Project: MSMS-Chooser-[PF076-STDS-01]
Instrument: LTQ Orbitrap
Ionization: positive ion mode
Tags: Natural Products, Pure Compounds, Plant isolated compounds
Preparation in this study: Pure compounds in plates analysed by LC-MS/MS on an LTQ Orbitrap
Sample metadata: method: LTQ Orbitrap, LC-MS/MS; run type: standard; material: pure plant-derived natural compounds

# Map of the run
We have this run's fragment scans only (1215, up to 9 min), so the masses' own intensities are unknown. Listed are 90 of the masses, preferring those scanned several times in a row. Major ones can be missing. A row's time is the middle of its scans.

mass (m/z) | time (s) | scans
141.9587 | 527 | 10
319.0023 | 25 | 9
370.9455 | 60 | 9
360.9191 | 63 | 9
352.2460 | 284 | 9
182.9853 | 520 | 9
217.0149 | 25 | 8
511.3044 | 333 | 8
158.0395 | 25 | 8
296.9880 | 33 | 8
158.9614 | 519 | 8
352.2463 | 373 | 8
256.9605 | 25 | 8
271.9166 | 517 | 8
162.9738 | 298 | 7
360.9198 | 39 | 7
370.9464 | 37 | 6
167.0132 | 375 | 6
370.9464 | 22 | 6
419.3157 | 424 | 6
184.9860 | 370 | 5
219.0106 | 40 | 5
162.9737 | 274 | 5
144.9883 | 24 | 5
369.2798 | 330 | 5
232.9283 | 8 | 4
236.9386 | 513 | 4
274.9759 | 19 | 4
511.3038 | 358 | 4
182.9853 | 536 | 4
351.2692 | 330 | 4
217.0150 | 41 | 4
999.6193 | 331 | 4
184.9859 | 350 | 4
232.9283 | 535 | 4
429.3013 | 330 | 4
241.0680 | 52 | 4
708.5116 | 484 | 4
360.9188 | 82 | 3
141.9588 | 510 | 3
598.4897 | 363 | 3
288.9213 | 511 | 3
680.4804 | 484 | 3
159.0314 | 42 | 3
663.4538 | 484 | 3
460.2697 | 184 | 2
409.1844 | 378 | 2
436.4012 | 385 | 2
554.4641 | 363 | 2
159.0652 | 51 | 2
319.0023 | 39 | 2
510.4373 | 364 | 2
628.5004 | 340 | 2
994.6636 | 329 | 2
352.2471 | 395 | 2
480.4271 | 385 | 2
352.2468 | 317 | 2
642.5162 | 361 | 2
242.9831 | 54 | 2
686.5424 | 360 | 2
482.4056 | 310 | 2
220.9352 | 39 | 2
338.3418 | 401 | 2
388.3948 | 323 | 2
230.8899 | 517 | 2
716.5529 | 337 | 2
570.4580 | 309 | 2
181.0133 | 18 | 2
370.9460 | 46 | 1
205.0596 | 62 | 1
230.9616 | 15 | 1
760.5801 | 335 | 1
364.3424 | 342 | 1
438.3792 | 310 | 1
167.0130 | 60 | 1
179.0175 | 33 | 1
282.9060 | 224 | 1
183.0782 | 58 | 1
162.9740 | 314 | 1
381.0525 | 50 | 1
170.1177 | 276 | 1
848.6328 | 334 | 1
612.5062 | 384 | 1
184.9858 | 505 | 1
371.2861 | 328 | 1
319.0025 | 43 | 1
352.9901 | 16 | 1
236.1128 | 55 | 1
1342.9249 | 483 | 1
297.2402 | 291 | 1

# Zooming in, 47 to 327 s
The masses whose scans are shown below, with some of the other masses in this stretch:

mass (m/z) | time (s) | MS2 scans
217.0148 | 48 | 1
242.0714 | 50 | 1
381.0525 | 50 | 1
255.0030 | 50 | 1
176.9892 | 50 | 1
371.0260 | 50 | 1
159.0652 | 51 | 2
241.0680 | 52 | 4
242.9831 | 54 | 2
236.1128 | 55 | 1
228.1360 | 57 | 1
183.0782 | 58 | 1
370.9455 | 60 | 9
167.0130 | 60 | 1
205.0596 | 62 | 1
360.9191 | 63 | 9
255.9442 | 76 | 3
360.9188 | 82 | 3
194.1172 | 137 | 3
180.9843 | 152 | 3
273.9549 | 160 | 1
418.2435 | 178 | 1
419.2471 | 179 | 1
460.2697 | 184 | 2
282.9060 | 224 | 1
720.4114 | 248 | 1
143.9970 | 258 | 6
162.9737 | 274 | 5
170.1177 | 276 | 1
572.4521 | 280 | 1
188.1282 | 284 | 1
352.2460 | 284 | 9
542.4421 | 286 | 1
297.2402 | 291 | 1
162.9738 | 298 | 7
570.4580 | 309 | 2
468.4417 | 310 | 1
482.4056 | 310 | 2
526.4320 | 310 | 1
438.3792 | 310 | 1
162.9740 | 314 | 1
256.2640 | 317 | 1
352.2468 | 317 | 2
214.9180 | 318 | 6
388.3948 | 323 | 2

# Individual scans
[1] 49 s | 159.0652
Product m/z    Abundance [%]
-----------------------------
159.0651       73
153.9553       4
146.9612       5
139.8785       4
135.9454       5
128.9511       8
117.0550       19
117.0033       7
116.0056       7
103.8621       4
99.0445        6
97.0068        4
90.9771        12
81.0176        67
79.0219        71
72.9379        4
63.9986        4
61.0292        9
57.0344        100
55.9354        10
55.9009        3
Ion formula C7H11O4+; adduct and structure open.

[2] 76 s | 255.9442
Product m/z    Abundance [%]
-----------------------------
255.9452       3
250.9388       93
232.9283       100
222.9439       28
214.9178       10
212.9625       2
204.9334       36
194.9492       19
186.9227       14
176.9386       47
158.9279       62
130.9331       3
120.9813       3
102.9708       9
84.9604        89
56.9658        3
Reads as inorganic or metal-containing ion.

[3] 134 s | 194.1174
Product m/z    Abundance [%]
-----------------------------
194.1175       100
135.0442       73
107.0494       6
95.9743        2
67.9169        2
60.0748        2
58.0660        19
Mass differences fit C3H9N to 135.0442. Assigned ions: 135.0442 C8H7O2+, 107.0494 C7H7O+, 58.0660 C3H8N+. Tentatively (4-carboxyphenyl)methyl-trimethylazanium, C[N+](C)(C)Cc1ccc(C(=O)O)cc1 (C11H16NO2, [M]+).
Chance of each structure for C11H16NO2 [M]+:
(4-carboxyphenyl)methyl-trimethylazanium, C[N+](C)(C)Cc1ccc(C(=O)O)cc1 (0.58)
(3-carboxyphenyl)methyl-trimethylazanium, C[N+](C)(C)Cc1cccc(C(=O)O)c1 (0.06)
not listed (0.36)

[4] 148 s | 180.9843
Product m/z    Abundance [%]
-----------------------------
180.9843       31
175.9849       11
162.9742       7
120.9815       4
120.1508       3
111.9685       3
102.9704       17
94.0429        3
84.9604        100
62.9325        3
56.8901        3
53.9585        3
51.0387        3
Reads as inorganic or metal-containing ion.

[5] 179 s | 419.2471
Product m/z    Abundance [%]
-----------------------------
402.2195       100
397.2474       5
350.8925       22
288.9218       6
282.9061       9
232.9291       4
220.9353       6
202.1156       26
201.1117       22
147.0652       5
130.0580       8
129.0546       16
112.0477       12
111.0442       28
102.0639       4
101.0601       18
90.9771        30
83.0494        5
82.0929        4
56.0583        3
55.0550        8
Ion formula C20H36NO8+; adduct and structure open. The selected precursor is its M+1 isotope peak.

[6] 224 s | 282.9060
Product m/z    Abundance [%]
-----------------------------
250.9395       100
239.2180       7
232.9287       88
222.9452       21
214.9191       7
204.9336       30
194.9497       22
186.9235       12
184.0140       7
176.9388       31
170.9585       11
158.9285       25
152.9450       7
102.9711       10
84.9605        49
Reads as inorganic or metal-containing ion.

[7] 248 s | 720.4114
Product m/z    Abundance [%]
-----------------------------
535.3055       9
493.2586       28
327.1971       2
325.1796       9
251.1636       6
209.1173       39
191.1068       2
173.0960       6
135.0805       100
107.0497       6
Ranked ion formulas (unconfirmed): C35H63NO12P+ 0.34; C42H58NO9+ 0.11.

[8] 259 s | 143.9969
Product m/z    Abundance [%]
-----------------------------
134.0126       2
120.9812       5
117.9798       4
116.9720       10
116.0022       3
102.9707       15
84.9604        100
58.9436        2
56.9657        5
Reads as inorganic or metal-containing ion.

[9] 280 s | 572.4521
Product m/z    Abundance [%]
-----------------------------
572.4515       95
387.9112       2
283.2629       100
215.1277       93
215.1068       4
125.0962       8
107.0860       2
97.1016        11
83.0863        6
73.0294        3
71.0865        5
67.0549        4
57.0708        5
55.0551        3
Ion formula probably C32H62NO7+.
Chance of each structure for C32H62NO7 [M]+:
CCCCCCCCCCCCCCCC(=O)OCC[N+](C)(CCO)CCOC(=O)CCCCCCCC(=O)O (in silico) (0.14)
not listed (0.86)

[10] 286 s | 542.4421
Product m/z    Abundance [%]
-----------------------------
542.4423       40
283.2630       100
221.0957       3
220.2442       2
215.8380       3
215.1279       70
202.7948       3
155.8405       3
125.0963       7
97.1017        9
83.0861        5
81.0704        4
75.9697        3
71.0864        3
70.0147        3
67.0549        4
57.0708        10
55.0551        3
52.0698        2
Ion formula probably C31H60NO6+.
Chance of each structure for C31H60NO6 [M]+:
CCCCCCCCCCCCCCCC(=O)OCC[N+](C)(C)CCOC(=O)CCCCCCCC(=O)O (in silico) (0.15)
not listed (0.85)

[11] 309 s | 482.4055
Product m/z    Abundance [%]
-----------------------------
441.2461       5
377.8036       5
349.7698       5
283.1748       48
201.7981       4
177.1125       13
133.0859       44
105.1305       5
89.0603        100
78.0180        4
Ion C25H56NO7+, likely [M+NH4]+ of C25H52O7; structure open. Likely class: Organooxygen compounds.
Chance of each structure for C25H52O7 [M+NH4]+:
CCCCCCCCCCCCCOCCOCCOCCOCCOCCOCCO (0.28)
CCCCCCCCCCCC(C)OCCOCCOCCOCCOCCOCCO (in silico) (0.06)
not listed (0.66)

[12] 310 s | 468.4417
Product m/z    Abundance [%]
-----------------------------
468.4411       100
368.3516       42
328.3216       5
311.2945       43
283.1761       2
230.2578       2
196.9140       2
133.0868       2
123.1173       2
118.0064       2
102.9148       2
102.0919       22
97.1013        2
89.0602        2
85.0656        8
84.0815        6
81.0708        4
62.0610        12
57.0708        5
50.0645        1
Likely CCCCCCCCCCCCCCCCCC(=O)OCCN1C(C)(C)CC(O)CC1(C)C or a close isomer (C29H57NO3, [M+H]+). Likely class: Fatty Acyls.

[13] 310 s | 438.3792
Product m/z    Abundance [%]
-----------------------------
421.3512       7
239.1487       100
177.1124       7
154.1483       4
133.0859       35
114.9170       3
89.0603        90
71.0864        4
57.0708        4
Ion C23H52NO6+, likely [M+NH4]+ of C23H48O6; structure open. Likely class: Organooxygen compounds.
Chance of each structure for C23H48O6 [M+NH4]+:
2-[2-[2-[2-(2-tridecoxyethoxy)ethoxy]ethoxy]ethoxy]ethanol, CCCCCCCCCCCCCOCCOCCOCCOCCOCCO (0.13)
CCCCCCCCCCCC(C)OCCOCCOCCOCCOCCO (in silico) (0.08)
CCCCCCCC(CCCCC)OCCOCCOCCOCCOCCO (0.03)
not listed (0.76)

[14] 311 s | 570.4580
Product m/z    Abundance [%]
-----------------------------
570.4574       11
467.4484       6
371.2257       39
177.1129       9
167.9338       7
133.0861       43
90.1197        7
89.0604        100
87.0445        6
Ion C29H64NO9+, likely [M+NH4]+ of C29H60O9; structure open. Likely class: Organooxygen compounds.
Chance of each structure for C29H60O9 [M+NH4]+:
CCCCCCCCCCCC(C)OCCOCCOCCOCCOCCOCCOCCOCCO (0.26)
CCCCCCCCCCCCCOCCOCCOCCOCCOCCOCCOCCOCCO (0.14)
CCCCCCCCCCC(CC)OCCOCCOCCOCCOCCOCCOCCOCCO (in silico) (0.04)
CCCCCCC(CCCCCC)OCCOCCOCCOCCOCCOCCOCCOCCO (in silico) (0.03)
not listed (0.53)

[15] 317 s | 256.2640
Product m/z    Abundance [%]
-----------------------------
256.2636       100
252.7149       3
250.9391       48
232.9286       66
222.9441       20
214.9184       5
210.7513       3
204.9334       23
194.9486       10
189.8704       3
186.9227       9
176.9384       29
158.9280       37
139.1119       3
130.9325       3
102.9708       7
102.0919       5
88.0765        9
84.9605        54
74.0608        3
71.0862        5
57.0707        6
Ion formula C16H34NO+; adduct and structure open. Much of the strong signal is not assigned to this ion.

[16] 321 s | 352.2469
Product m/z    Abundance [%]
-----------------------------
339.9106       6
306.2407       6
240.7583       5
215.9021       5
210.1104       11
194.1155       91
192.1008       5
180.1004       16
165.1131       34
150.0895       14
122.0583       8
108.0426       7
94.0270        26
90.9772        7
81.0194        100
Peaks explained: 194.1155 C9H17NNaO2+, 180.1004 C8H15NNaO2+, 165.1131 C7H17O4+, 94.0270 C3H5NNaO+. Ion C18H35NNaO4+, likely [M+Na]+ of C18H35NO4; structure open.
Chance of each structure for C18H35NO4 [M+Na]+:
CCCCCCCCC1OOC(CCCCCCCC(N)=O)O1 (in silico) (0.19)
not listed (0.81)

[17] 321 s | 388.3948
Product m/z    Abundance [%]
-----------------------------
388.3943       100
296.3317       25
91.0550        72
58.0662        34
N-Benzyldimethylstearyl ammonium, CCCCCCCCCCCCCCCCCC[N+](C)(C)Cc1ccccc1 or a close isomer (C27H50N, [M]+). Likely class: Benzene and substituted derivatives.

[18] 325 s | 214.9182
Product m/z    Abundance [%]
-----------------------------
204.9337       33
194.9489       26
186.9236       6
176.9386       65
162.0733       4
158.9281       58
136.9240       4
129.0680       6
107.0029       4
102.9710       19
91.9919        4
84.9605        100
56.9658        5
Reads as inorganic or metal-containing ion.

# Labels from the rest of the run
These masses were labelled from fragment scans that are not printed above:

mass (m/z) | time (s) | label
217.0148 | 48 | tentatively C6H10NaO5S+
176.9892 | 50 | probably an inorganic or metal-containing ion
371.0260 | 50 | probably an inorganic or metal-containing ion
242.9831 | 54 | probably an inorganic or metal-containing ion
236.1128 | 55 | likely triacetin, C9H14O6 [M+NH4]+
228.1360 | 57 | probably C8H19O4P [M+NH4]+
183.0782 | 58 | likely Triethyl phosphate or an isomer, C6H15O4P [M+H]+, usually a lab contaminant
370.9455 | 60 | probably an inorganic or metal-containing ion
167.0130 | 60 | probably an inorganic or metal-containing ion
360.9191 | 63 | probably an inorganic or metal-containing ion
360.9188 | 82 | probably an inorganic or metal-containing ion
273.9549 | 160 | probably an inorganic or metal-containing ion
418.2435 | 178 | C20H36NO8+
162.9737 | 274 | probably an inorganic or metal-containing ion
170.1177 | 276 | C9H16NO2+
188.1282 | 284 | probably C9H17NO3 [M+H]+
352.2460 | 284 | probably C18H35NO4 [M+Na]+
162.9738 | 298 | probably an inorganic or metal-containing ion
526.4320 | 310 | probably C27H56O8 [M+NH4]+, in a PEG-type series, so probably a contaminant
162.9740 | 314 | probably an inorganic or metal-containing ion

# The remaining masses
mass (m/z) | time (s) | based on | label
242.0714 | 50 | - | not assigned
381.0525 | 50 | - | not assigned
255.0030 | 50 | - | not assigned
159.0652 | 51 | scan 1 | C7H11O4+
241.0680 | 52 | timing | probably [M+Na]+ of the molecule that gives 236.1128 (likely triacetin)
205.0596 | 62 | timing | probably [M+Na]+ of the molecule that gives 183.0782 (likely Triethyl phosphate or an isomer), usually a lab contaminant
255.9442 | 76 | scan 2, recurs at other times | probably an inorganic or metal-containing ion (perhaps background, or a peak's tail)
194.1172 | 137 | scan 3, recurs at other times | tentatively (4-carboxyphenyl)methyl-trimethylazanium, C11H16NO2 [M]+, usually a lab contaminant (perhaps background, or a peak's tail)
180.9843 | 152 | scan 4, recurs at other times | probably an inorganic or metal-containing ion (perhaps background, or a peak's tail)
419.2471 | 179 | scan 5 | perhaps an isotope peak of C20H36NO8+
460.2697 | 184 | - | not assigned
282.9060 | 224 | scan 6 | probably an inorganic or metal-containing ion
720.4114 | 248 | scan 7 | not assigned
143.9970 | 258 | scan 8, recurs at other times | probably an inorganic or metal-containing ion (perhaps background, or a peak's tail)
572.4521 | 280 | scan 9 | tentatively C32H62NO7+
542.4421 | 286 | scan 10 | tentatively C31H60NO6+
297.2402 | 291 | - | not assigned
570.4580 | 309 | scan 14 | probably C29H60O9 [M+NH4]+, in a PEG-type series, so probably a contaminant
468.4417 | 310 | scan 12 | likely CCCCCCCCCCCCCCCCCC(=O)OCCN1C(C)(C)CC(O)CC1(C)C or an isomer, C29H57NO3 [M+H]+, usually a lab contaminant
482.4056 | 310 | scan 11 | probably C25H52O7 [M+NH4]+, in a PEG-type series, so probably a contaminant
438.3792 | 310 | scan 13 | probably C23H48O6 [M+NH4]+, in a PEG-type series, so probably a contaminant
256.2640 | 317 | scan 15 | probably C16H34NO+ (the spectrum may be mixed)
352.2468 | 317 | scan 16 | probably C18H35NO4 [M+Na]+
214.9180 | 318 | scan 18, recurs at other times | probably an inorganic or metal-containing ion (perhaps background, or a peak's tail)
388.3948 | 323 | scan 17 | N-Benzyldimethylstearyl ammonium or an isomer, C27H50N [M]+, usually a lab contaminant

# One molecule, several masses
- At 55 s, 2 masses probably come from one molecule, likely triacetin (C9H14O6): 236.1128 [M+NH4]+ and 241.0680 [M+Na]+.
- At 58 s, 2 masses probably come from one molecule, likely Triethyl phosphate or an isomer (C6H15O4P), usually a lab contaminant: 183.0782 [M+H]+ and 205.0596 [M+Na]+.